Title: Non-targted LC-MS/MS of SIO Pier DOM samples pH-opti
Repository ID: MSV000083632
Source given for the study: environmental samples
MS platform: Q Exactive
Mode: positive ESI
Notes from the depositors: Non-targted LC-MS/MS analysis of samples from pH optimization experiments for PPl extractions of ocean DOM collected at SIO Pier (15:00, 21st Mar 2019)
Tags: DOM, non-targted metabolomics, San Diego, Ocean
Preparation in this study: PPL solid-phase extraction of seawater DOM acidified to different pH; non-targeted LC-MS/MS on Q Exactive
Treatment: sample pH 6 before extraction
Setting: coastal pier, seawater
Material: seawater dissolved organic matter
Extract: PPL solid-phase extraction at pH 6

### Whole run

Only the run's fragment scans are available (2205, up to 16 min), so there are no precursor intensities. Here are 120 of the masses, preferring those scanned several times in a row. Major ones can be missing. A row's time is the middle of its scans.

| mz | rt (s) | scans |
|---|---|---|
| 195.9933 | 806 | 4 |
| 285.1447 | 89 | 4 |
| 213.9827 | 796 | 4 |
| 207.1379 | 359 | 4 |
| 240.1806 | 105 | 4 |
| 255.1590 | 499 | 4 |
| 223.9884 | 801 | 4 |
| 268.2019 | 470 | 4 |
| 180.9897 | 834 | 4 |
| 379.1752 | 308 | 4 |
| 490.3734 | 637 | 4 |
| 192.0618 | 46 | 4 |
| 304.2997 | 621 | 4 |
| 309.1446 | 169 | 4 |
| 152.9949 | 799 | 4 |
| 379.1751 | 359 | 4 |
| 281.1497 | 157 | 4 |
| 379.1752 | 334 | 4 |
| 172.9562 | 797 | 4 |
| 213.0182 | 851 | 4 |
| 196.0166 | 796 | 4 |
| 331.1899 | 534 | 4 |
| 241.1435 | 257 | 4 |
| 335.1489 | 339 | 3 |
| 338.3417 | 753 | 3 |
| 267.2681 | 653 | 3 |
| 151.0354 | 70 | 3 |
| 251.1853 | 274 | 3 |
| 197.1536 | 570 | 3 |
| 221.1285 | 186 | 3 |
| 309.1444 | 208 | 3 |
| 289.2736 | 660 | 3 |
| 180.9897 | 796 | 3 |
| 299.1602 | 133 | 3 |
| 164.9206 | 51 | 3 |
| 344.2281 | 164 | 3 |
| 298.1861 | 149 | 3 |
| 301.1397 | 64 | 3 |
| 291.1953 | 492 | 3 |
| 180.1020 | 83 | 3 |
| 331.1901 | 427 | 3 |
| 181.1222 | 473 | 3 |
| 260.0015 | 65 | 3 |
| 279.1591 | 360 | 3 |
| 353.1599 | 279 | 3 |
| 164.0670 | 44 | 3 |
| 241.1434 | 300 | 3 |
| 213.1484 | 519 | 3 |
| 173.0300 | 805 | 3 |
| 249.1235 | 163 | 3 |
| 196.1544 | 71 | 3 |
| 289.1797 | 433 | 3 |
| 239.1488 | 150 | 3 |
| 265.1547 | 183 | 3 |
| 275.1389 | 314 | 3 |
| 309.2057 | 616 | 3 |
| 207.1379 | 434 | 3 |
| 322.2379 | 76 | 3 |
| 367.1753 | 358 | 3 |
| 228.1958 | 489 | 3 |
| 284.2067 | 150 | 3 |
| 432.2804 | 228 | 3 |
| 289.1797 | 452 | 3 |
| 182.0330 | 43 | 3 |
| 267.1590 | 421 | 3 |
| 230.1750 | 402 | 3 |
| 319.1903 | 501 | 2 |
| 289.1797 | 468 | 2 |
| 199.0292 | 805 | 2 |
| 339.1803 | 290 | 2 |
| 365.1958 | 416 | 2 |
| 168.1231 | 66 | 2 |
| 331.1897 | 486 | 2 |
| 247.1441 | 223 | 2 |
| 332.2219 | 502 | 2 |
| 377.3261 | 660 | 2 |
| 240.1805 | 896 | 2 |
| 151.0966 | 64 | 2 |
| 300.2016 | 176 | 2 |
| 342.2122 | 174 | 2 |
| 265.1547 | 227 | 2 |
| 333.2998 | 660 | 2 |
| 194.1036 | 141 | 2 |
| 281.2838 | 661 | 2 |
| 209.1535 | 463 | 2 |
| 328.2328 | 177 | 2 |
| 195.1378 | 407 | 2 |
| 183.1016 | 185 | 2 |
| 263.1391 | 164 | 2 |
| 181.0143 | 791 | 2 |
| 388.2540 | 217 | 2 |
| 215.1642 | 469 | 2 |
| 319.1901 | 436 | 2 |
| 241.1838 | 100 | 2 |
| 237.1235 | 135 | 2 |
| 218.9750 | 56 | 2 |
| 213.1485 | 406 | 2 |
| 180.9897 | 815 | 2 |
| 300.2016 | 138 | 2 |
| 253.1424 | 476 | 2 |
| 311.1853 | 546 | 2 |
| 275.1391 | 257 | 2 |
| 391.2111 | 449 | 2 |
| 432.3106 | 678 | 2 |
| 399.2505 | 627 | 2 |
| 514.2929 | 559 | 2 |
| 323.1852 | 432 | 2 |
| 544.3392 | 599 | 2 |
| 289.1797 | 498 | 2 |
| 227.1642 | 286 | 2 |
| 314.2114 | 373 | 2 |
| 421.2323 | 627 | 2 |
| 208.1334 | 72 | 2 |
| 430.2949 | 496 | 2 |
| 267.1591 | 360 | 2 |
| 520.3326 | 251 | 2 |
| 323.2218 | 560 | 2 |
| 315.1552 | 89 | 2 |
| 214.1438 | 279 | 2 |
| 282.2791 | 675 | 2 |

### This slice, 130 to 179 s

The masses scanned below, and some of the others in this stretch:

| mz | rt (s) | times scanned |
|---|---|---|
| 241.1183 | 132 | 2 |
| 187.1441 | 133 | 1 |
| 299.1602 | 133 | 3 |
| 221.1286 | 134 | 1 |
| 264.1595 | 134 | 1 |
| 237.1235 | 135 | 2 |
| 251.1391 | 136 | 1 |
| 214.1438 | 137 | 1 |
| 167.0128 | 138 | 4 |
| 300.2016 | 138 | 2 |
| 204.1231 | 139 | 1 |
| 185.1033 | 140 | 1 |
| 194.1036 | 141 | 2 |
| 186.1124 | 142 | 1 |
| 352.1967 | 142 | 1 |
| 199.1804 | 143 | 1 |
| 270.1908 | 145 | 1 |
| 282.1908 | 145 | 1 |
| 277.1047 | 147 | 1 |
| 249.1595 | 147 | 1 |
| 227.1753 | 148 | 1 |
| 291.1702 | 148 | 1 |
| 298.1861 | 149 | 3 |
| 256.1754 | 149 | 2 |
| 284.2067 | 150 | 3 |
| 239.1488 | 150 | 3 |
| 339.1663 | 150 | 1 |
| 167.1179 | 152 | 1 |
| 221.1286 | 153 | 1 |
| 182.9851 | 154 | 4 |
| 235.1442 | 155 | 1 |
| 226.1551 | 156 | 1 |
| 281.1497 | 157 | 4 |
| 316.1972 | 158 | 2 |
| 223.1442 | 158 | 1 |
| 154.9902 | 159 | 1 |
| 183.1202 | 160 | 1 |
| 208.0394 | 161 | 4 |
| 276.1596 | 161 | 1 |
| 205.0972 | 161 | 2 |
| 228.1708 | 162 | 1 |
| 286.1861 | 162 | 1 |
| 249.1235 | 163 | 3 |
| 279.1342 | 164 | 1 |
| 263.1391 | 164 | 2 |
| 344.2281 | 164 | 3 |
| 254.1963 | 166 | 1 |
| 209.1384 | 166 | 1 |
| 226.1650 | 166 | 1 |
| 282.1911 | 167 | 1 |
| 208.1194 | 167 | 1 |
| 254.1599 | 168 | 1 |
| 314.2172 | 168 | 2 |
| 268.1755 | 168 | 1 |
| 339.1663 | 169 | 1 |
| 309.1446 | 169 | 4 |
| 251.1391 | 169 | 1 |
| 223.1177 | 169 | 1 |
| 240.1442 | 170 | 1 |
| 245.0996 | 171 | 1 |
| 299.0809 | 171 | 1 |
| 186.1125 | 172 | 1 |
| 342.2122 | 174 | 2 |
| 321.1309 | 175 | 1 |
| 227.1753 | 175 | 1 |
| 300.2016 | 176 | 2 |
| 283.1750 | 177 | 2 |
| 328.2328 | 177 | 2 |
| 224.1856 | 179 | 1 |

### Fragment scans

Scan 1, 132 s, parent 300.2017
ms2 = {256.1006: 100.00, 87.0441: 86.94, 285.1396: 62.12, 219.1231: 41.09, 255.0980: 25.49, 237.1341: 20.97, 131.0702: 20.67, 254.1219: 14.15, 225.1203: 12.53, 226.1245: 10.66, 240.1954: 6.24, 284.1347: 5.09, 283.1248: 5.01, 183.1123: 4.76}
Best ion formula, uncertain: C12H30NO7+. This scan alone may not settle the call.

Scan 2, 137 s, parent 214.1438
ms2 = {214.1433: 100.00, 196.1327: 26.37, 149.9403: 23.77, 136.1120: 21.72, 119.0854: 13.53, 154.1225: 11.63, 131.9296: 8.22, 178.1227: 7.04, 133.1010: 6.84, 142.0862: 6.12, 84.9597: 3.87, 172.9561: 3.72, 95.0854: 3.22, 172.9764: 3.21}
Ion C11H20NO3+, likely [M+H]+ of C11H19NO3; structure open. (p = 0.81).
Peak formulas, by exact mass:
- m/z 214.1433 C11H20NO3+ (precursor)
- m/z 196.1327 C11H18NO2+
- m/z 178.1227 C11H16NO+
- m/z 154.1225 C9H16NO+
- m/z 142.0862 C7H12NO2+
- m/z 136.1120 C9H14N+
- m/z 133.1010 C10H13+
- m/z 119.0854 C9H11+
- m/z 95.0854 C7H11+

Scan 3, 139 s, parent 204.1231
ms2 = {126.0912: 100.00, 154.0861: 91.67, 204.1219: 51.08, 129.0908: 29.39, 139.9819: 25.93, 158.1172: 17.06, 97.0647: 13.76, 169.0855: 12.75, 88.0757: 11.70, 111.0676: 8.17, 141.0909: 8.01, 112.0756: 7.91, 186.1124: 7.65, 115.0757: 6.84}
Ion formula C9H18NO4+; adduct and structure open. (p = 1.00).
Peak formulas, by exact mass:
- m/z 204.1219 C9H18NO4+ (precursor)
- m/z 186.1124 C9H16NO3+
- m/z 169.0855 C9H13O3+
- m/z 158.1172 C8H16NO2+
- m/z 154.0861 C8H12NO2+
- m/z 141.0909 C8H13O2+
- m/z 129.0908 C7H13O2+
- m/z 126.0912 C7H12NO+
- m/z 115.0757 C6H11O2+
- m/z 112.0756 C6H10NO+
- m/z 97.0647 C6H9O+
- m/z 88.0757 C4H10NO+

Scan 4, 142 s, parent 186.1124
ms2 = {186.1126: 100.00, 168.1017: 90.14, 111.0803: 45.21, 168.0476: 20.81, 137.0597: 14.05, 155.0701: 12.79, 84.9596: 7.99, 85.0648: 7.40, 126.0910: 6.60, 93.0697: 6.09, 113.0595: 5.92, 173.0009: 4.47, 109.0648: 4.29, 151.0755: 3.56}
Ion formula C9H16NO3+; adduct and structure open. (p = 1.00).
Peak formulas, by exact mass:
- m/z 186.1126 C9H16NO3+ (precursor)
- m/z 168.1017 C9H14NO2+
- m/z 155.0701 C8H11O3+
- m/z 137.0597 C8H9O2+
- m/z 126.0910 C7H12NO+
- m/z 113.0595 C6H9O2+
- m/z 111.0803 C7H11O+
- m/z 109.0648 C7H9O+
- m/z 93.0697 C7H9+
- m/z 85.0648 C5H9O+

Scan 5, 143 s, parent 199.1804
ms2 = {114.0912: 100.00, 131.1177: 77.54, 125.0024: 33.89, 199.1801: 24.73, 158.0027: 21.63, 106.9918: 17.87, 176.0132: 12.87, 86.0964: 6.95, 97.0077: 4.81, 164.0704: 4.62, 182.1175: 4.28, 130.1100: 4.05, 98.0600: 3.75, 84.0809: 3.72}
Ion C11H23N2O+, likely [M+H]+ of C11H22N2O; structure open. (p = 0.92).
Peak formulas, by exact mass:
- m/z 199.1801 C11H23N2O+ (precursor)
- m/z 131.1177 C6H15N2O+
- m/z 114.0912 C6H12NO+
- m/z 86.0964 C5H12N+
Structure candidates for C11H22N2O [M+H]+, most likely first:
- CC(=O)NCCCCNC1CCCC1: 0.16
- not listed: 0.84

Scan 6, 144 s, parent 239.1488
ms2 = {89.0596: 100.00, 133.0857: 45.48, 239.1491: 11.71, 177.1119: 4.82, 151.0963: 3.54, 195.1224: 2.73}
Ion formula C10H23O6+; adduct and structure open. (p = 1.00). Likely class: Organooxygen compounds. Possibly formed in the source.
Peak formulas, by exact mass:
- m/z 239.1491 C10H23O6+ (precursor)
- m/z 177.1119 C8H17O4+
- m/z 133.0857 C6H13O3+
- m/z 89.0596 C4H9O2+

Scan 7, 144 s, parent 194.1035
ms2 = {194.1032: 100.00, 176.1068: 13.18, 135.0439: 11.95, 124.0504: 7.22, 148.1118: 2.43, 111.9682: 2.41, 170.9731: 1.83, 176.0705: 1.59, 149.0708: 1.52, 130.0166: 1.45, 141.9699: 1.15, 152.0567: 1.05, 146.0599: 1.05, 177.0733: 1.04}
Best ion formula, uncertain: C8H12N5O+. The call may need more than this one scan.

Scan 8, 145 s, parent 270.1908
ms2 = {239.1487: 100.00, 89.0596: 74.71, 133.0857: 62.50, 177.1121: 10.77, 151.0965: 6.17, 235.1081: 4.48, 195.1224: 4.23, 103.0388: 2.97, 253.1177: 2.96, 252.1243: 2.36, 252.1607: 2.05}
Tentatively 2,5,8,11,14-Pentaoxahexadecan-16-ol, COCCOCCOCCOCCOCCO (C11H24O6, [M+NH4]+). This scan alone may not settle the call. (p = 0.56).
Peak formulas, by exact mass:
- m/z 239.1487 C10H23O6+
- m/z 195.1224 C8H19O5+
- m/z 177.1121 C8H17O4+
- m/z 151.0965 C6H15O4+
- m/z 133.0857 C6H13O3+
- m/z 89.0596 C4H9O2+
Structure candidates for C11H24O6 [M+NH4]+, most likely first:
- 2,5,8,11,14-Pentaoxahexadecan-16-ol, COCCOCCOCCOCCOCCO: 0.56
- not listed: 0.44

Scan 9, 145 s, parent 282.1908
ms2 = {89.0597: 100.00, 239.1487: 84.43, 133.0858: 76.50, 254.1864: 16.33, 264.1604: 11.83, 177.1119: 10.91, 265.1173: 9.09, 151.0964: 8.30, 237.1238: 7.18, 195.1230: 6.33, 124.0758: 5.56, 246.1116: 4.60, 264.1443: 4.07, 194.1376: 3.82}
Ion formula C12H28NO6+; adduct and structure open. (p = 0.99).
Peak formulas, by exact mass:
- m/z 239.1487 C10H23O6+
- m/z 195.1230 C8H19O5+
- m/z 177.1119 C8H17O4+
- m/z 151.0964 C6H15O4+
- m/z 133.0858 C6H13O3+
- m/z 124.0758 C7H10NO+
- m/z 89.0597 C4H9O2+

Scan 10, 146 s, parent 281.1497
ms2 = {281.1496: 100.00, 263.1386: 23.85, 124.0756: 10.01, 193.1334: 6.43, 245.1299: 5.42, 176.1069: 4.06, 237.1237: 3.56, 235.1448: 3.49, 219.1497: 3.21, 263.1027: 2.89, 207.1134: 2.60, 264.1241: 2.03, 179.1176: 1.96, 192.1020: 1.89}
Ion formula C14H21N2O4+; adduct and structure open. (p = 0.96).
Peak formulas, by exact mass:
- m/z 281.1496 C14H21N2O4+ (precursor)
- m/z 263.1386 C14H19N2O3+
- m/z 237.1237 C12H17N2O3+
- m/z 235.1448 C13H19N2O2+
- m/z 219.1497 C13H19N2O+
- m/z 207.1134 C11H15N2O2+
- m/z 193.1334 C11H17N2O+
- m/z 192.1020 C11H14NO2+
- m/z 179.1176 C10H15N2O+
- m/z 176.1069 C11H14NO+
- m/z 124.0756 C7H10NO+

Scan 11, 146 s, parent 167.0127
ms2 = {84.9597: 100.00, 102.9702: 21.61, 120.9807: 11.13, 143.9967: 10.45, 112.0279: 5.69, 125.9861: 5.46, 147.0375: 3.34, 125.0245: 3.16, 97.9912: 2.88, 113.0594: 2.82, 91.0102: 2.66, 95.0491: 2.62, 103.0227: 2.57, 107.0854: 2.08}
Likely inorganic or metal-containing ion. (p = 0.80)

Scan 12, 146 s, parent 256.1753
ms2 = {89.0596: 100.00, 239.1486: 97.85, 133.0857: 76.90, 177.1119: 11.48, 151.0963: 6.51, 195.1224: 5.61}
[M+NH4]+ of C10H22O6: pentaethylene glycol, OCCOCCOCCOCCOCCO. (p = 0.91). Likely class: Organooxygen compounds.
Peak formulas, by exact mass:
- m/z 239.1486 C10H23O6+
- m/z 195.1224 C8H19O5+ (*OCCOCCOCCOCCO)
- m/z 177.1119 C8H17O4+ (*CCOCCOCCOCCO)
- m/z 151.0963 C6H15O4+ (*OCCOCCOCCO)
- m/z 133.0857 C6H13O3+ (*CCOCCOCCO)
- m/z 89.0596 C4H9O2+ (*CCOCCO)
Structure candidates for C10H22O6 [M+NH4]+, most likely first:
- pentaethylene glycol, OCCOCCOCCOCCOCCO: 0.91
- not listed: 0.09

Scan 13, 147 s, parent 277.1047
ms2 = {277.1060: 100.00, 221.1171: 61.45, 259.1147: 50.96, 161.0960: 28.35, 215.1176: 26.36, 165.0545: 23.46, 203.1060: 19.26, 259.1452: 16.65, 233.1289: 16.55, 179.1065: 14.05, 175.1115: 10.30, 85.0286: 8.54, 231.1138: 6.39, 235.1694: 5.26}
Elutes with scan 12, and the two masses fit one molecule, C10H22O6, as [M+NH4]+ there and [M+K]+ here. That would make the ion C10H22KO6+.

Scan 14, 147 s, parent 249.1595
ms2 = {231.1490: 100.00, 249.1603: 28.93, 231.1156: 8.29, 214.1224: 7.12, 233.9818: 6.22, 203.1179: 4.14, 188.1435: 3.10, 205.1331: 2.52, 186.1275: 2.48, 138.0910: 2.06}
Ion C14H21N2O2+, likely [M+H]+ of C14H20N2O2; structure open. (p = 0.73).
Peak formulas, by exact mass:
- m/z 249.1603 C14H21N2O2+ (precursor)
- m/z 231.1490 C14H19N2O+
- m/z 214.1224 C14H16NO+
- m/z 203.1179 C12H15N2O+

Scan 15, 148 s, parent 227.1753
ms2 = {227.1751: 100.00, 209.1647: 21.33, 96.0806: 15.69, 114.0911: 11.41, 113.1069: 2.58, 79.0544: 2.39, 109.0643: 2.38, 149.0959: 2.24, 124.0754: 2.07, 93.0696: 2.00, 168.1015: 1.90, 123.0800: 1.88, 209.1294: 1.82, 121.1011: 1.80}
Ion formula C12H23N2O2+; adduct and structure open. (p = 1.00).
Peak formulas, by exact mass:
- m/z 227.1751 C12H23N2O2+ (precursor)
- m/z 209.1647 C12H21N2O+
- m/z 168.1015 C9H14NO2+
- m/z 149.0959 C10H13O+
- m/z 124.0754 C7H10NO+
- m/z 123.0800 C8H11O+
- m/z 121.1011 C9H13+
- m/z 114.0911 C6H12NO+
- m/z 113.1069 C6H13N2+
- m/z 109.0643 C7H9O+
- m/z 96.0806 C6H10N+
- m/z 93.0696 C7H9+
- m/z 79.0544 C6H7+

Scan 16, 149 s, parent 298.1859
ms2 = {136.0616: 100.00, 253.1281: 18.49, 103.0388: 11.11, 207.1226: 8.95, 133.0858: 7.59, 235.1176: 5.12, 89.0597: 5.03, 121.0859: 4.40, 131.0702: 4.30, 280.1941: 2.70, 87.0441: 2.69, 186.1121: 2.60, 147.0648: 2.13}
Ion formula C12H28NO7+; adduct and structure open. This scan alone may not settle the call.

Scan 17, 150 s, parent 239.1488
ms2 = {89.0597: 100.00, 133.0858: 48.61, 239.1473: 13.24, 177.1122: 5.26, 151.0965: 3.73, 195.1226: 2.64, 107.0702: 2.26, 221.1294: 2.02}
Elutes with scan 12, and the two masses fit one molecule, C10H22O6, as [M+NH4]+ there and [M+H]+ here. That would make the ion C10H23O6+.
Peak formulas, by exact mass:
- m/z 239.1473 C10H23O6+ (precursor)
- m/z 177.1122 C8H17O4+
- m/z 133.0858 C6H13O3+
- m/z 89.0597 C4H9O2+

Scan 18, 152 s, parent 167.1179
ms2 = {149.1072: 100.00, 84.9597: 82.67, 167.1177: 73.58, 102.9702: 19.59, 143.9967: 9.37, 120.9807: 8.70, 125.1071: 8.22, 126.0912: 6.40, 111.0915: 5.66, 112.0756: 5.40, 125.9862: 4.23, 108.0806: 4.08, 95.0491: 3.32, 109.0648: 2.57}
Ion C9H15N2O+, likely [M+H]+ of C9H14N2O; structure open.

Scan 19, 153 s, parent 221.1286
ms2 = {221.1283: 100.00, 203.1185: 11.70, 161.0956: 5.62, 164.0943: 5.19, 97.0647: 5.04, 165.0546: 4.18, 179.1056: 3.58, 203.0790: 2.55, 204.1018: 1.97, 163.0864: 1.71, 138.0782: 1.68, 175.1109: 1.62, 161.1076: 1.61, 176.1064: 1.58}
Ion formula C12H17N2O2+; adduct and structure open. (p = 0.99).
Peak formulas, by exact mass:
- m/z 221.1283 C12H17N2O2+ (precursor)
- m/z 204.1018 C12H14NO2+
- m/z 203.1185 C12H15N2O+
- m/z 179.1056 C11H15O2+
- m/z 176.1064 C11H14NO+
- m/z 164.0943 C9H12N2O+•
- m/z 163.0864 C9H11N2O+
- m/z 161.1076 C10H13N2+
- m/z 161.0956 C11H13O+
- m/z 138.0782 C7H10N2O+•
- m/z 97.0647 C6H9O+

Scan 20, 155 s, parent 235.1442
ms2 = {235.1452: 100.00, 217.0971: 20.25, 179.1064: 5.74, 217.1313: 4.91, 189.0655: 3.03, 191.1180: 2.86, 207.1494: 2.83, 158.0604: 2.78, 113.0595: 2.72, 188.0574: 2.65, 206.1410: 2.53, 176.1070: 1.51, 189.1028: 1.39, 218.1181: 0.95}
Ion formula C13H19N2O2+; adduct and structure open. This ion alone may not settle the call.

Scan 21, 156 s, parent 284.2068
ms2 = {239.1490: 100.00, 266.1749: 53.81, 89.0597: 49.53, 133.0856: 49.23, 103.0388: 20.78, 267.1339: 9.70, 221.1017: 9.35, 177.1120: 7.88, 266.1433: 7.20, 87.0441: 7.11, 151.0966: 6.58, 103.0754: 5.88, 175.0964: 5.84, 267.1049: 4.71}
Ion C12H30NO6+, likely [M+NH4]+ of C12H26O6; structure open. (p = 0.88). Likely class: Organooxygen compounds.
Peak formulas, by exact mass:
- m/z 239.1490 C10H23O6+
- m/z 151.0966 C6H15O4+
- m/z 133.0856 C6H13O3+
- m/z 103.0754 C5H11O2+
- m/z 103.0388 C4H7O3+
- m/z 89.0597 C4H9O2+
- m/z 87.0441 C4H7O2+
Structure candidates for C12H26O6 [M+NH4]+, most likely first:
- 3,6,9,12,15-Pentaoxaheptadecan-1-ol, CCOCCOCCOCCOCCOCCO: 0.26
- not listed: 0.74

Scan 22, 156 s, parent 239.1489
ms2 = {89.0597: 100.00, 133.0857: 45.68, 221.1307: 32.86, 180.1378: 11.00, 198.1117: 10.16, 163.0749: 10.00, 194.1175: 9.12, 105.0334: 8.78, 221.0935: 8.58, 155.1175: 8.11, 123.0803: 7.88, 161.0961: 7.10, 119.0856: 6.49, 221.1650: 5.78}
Elutes with scan 12, and the two masses fit one molecule, C10H22O6, as [M+NH4]+ there and [M+H]+ here. Without that clue: Low-mass fragments fit 155.1175 C8H15N2O+, 133.0857 C6H13O3+, 89.0597 C4H9O2+. No formula scored well. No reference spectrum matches.

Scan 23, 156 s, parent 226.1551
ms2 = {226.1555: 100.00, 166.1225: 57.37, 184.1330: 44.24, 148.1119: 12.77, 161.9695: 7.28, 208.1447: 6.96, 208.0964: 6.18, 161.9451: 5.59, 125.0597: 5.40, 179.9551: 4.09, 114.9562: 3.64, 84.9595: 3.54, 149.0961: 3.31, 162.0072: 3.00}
Ion C11H20N3O2+, likely [M+H]+ of C11H19N3O2; structure open. (p = 0.84).
Peak formulas, by exact mass:
- m/z 226.1555 C11H20N3O2+ (precursor)
- m/z 208.1447 C11H18N3O+
- m/z 184.1330 C10H18NO2+
- m/z 166.1225 C10H16NO+
- m/z 149.0961 C10H13O+
- m/z 148.1119 C10H14N+
- m/z 125.0597 C7H9O2+

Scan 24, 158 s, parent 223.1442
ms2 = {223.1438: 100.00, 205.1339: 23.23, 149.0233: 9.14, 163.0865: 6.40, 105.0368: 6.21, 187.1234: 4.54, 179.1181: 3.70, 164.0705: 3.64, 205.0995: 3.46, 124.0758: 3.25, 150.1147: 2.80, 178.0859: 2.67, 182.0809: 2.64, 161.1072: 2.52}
Ion formula C12H19N2O2+; adduct and structure open. (p = 0.99).
Peak formulas, by exact mass:
- m/z 223.1438 C12H19N2O2+ (precursor)
- m/z 205.1339 C12H17N2O+
- m/z 187.1234 C12H15N2+
- m/z 179.1181 C10H15N2O+
- m/z 178.0859 C10H12NO2+
- m/z 164.0705 C9H10NO2+
- m/z 163.0865 C9H11N2O+
- m/z 161.1072 C10H13N2+
- m/z 150.1147 C9H14N2+•
- m/z 124.0758 C7H10NO+

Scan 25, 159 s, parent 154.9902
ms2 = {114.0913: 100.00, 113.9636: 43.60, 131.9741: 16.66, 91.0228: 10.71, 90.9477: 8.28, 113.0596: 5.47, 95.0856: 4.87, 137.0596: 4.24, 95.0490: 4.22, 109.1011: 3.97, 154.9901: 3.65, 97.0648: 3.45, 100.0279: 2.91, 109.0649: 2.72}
Probably not a sample metabolite as such: iron adduct ion, FeC4H7N2O+. This scan alone may not settle the call. (p = 0.94)

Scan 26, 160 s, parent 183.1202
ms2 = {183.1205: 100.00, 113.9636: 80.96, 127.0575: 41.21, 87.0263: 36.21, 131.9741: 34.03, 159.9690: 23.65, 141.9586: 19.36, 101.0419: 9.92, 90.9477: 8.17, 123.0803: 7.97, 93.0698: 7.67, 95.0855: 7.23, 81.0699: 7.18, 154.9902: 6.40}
Best ion formula, uncertain: C11H19S+. The call may need more than this one scan.

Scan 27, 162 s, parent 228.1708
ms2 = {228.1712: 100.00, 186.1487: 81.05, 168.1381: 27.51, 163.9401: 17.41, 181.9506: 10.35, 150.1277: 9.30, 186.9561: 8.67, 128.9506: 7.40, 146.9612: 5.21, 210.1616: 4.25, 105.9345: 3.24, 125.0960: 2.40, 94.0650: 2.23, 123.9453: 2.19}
Best ion formula, uncertain: C11H22N3O2+. (p = 0.69).
Peak formulas, by exact mass:
- m/z 228.1712 C11H22N3O2+ (precursor)
- m/z 186.1487 C10H20NO2+
- m/z 168.1381 C10H18NO+
- m/z 150.1277 C10H16N+

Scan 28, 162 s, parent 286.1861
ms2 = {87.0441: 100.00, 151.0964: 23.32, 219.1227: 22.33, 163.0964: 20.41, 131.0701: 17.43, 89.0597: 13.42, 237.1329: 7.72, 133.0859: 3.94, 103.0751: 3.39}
Ion C11H28NO7+, likely [M+NH4]+ of C11H24O7; structure open. (p = 0.87). Likely class: Organooxygen compounds.
Peak formulas, by exact mass:
- m/z 237.1329 C10H21O6+
- m/z 219.1227 C10H19O5+
- m/z 151.0964 C6H15O4+
- m/z 131.0701 C6H11O3+
- m/z 89.0597 C4H9O2+
- m/z 87.0441 C4H7O2+
Structure candidates for C11H24O7 [M+NH4]+, most likely first:
- COC(O)COCCOCCOCCOCCO: 0.23
- not listed: 0.77

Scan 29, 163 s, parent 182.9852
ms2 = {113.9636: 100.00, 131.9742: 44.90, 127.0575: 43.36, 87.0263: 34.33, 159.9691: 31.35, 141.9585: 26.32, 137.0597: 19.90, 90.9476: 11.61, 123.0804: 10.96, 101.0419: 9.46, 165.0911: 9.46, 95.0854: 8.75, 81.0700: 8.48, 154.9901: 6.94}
Probably not a sample metabolite as such: iron adduct ion, FeC5H7N2O2+. This scan alone may not settle the call. (p = 0.92)

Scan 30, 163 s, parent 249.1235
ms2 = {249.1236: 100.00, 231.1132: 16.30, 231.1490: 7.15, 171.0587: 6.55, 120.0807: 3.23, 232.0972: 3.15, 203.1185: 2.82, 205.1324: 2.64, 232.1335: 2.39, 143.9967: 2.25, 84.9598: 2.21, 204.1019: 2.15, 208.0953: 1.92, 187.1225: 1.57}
Ion formula C13H17N2O3+; adduct and structure open. (p = 1.00).
Peak formulas, by exact mass:
- m/z 249.1236 C13H17N2O3+ (precursor)
- m/z 232.0972 C13H14NO3+
- m/z 231.1132 C13H15N2O2+
- m/z 205.1324 C12H17N2O+
- m/z 204.1019 C12H14NO2+
- m/z 203.1185 C12H15N2O+
- m/z 187.1225 C12H15N2+
- m/z 120.0807 C8H10N+

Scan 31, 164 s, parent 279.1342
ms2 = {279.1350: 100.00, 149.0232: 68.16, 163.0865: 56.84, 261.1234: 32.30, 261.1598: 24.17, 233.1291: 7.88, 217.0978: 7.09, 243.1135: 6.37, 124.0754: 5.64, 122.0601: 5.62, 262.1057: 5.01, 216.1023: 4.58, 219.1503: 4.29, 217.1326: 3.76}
Ion formula C14H19N2O4+; adduct and structure open. (p = 0.91).
Peak formulas, by exact mass:
- m/z 279.1350 C14H19N2O4+ (precursor)
- m/z 261.1234 C14H17N2O3+
- m/z 243.1135 C14H15N2O2+
- m/z 233.1291 C13H17N2O2+
- m/z 217.1326 C13H17N2O+
- m/z 217.0978 C12H13N2O2+
- m/z 216.1023 C13H14NO2+
- m/z 163.0865 C9H11N2O+
- m/z 149.0232 C8H5O3+
- m/z 124.0754 C7H10NO+
- m/z 122.0601 C7H8NO+

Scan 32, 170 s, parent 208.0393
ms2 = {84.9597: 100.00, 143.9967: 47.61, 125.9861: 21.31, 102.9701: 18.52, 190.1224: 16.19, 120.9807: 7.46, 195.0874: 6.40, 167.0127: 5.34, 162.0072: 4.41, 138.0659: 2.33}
Probably not a sample metabolite as such: calcium adduct ion, CaC7H10N3O2+. (p = 0.80)

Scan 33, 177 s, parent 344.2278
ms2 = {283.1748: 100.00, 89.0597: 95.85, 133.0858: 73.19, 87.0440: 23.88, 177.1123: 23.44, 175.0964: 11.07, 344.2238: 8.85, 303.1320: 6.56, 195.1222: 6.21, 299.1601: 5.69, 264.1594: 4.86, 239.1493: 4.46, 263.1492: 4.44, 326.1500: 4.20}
Likely heptaethylene glycol, OCCOCCOCCOCCOCCOCCOCCO (C14H30O8, [M+NH4]+). (p = 0.78). Likely class: Organooxygen compounds.
Peak formulas, by exact mass:
- m/z 344.2238 C14H34NO8+ (precursor)
- m/z 283.1748 C12H27O7+ (*OCCOCCOCCOCCOCCOCCO)
- m/z 263.1492 C12H23O6+
- m/z 239.1493 C10H23O6+ (*OCCOCCOCCOCCOCCO)
- m/z 195.1222 C8H19O5+ (*OCCOCCOCCOCCO)
- m/z 177.1123 C8H17O4+ (*CCOCCOCCOCCO)
- m/z 175.0964 C8H15O4+
- m/z 133.0858 C6H13O3+ (*CCOCCOCCO)
- m/z 89.0597 C4H9O2+ (*CCOCCO)
- m/z 87.0440 C4H7O2+
Structure candidates for C14H30O8 [M+NH4]+, most likely first:
- heptaethylene glycol, OCCOCCOCCOCCOCCOCCOCCO: 0.78
- not listed: 0.22

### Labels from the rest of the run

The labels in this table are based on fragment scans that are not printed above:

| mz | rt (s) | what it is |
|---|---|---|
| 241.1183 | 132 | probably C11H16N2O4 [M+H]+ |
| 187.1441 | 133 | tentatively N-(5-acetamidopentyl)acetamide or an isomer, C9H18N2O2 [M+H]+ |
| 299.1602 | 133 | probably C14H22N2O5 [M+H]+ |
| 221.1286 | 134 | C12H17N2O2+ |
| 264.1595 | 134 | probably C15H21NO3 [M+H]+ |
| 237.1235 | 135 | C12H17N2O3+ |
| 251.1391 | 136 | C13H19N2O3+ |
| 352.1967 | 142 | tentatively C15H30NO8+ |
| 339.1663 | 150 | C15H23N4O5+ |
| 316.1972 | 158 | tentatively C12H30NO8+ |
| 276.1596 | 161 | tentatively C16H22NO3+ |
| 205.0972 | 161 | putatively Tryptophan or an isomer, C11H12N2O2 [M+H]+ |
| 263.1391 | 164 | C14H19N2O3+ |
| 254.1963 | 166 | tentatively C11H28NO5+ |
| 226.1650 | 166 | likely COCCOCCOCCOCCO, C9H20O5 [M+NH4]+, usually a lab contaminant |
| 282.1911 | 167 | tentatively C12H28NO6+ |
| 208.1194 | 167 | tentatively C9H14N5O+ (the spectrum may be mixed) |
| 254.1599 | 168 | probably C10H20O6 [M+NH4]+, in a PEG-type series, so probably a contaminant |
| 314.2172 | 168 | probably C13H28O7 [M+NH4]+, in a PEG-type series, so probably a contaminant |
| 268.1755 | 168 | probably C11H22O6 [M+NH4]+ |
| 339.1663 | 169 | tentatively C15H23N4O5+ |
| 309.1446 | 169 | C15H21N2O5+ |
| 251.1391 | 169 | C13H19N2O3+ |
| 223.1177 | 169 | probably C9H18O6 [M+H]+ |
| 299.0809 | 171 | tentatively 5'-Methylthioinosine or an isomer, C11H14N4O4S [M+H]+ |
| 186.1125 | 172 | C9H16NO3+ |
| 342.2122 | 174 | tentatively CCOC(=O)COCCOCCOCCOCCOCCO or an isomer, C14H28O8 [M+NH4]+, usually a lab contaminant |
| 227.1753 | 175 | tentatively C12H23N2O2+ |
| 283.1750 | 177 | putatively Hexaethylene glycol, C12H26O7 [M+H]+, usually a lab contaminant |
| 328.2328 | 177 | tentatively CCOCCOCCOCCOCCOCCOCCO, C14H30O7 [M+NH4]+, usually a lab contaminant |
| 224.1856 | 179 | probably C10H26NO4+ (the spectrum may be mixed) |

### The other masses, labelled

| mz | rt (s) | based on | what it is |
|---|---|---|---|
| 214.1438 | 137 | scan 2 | probably C11H19NO3 [M+H]+ |
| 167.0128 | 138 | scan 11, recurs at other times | probably an inorganic or metal-containing ion (perhaps background, or a peak's tail) |
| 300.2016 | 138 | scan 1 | tentatively C12H30NO7+, in a PEG-type series, so probably a contaminant |
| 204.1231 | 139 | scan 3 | C9H18NO4+ |
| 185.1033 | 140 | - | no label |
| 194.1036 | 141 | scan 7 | tentatively C8H12N5O+ |
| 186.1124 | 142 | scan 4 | C9H16NO3+ |
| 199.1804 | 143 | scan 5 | probably C11H22N2O [M+H]+ |
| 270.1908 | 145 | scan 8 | tentatively 2,5,8,11,14-Pentaoxahexadecan-16-ol, C11H24O6 [M+NH4]+, usually a lab contaminant |
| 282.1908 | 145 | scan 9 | C12H28NO6+ |
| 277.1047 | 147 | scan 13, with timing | probably [M+K]+ of the molecule that gives 256.1754 (pentaethylene glycol), usually a lab contaminant |
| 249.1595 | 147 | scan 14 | probably C14H20N2O2 [M+H]+ |
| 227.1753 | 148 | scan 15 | C12H23N2O2+ |
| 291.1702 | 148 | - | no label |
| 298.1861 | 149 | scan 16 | probably C12H28NO7+, in a PEG-type series, so probably a contaminant |
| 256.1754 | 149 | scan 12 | pentaethylene glycol, C10H22O6 [M+NH4]+, usually a lab contaminant |
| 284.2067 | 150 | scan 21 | probably C12H26O6 [M+NH4]+, in a PEG-type series, so probably a contaminant |
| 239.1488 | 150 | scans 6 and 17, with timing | probably [M+H]+ of the molecule that gives 256.1754 (pentaethylene glycol), usually a lab contaminant |
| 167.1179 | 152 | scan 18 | probably C9H14N2O [M+H]+ |
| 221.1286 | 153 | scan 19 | C12H17N2O2+ |
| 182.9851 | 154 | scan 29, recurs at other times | probably an iron adduct ion (perhaps background, or a peak's tail) |
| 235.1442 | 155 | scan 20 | probably C13H19N2O2+ |
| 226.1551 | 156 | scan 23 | probably C11H19N3O2 [M+H]+ |
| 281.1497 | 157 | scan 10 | C14H21N2O4+ |
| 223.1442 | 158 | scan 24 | C12H19N2O2+ |
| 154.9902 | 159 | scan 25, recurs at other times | probably an iron adduct ion (perhaps background, or a peak's tail) |
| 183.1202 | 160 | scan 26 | tentatively C11H19S+ |
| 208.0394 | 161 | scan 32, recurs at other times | probably a calcium adduct ion (perhaps background, or a peak's tail) |
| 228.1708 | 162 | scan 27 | tentatively C11H22N3O2+ |
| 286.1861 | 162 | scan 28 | probably C11H24O7 [M+NH4]+ |
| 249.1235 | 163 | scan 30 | C13H17N2O3+ |
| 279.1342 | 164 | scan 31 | C14H19N2O4+ |
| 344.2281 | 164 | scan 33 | likely heptaethylene glycol, C14H30O8 [M+NH4]+, usually a lab contaminant |
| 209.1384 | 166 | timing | probably [M+H]+ of the molecule that gives 226.1650 (likely COCCOCCOCCOCCO), usually a lab contaminant |
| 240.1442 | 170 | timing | probably [M+NH4]+ of the molecule that gives 223.1177 (C9H18O6) |
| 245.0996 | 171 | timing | probably [M+Na]+ of the molecule that gives 223.1177 (C9H18O6) |
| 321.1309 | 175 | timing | probably [M+K]+ of the molecule that gives 283.1750 (putatively Hexaethylene glycol), usually a lab contaminant |
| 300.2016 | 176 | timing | probably [M+NH4]+ of the molecule that gives 283.1750 (putatively Hexaethylene glycol), usually a lab contaminant |

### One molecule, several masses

- At 149 s, 3 masses probably come from one molecule, pentaethylene glycol (C10H22O6), usually a lab contaminant: 256.1754 [M+NH4]+, 239.1488 [M+H]+ and 277.1047 [M+K]+.
- At 166 s, 2 masses probably come from one molecule, likely COCCOCCOCCOCCO (C9H20O5), usually a lab contaminant: 226.1650 [M+NH4]+ and 209.1384 [M+H]+.
- At 169 s, 3 masses probably come from one molecule, C9H18O6: 223.1177 [M+H]+, 245.0996 [M+Na]+ and 240.1442 [M+NH4]+.
- At 177 s, 3 masses probably come from one molecule, putatively Hexaethylene glycol (C12H26O7), usually a lab contaminant: 283.1750 [M+H]+, 300.2016 [M+NH4]+ and 321.1309 [M+K]+.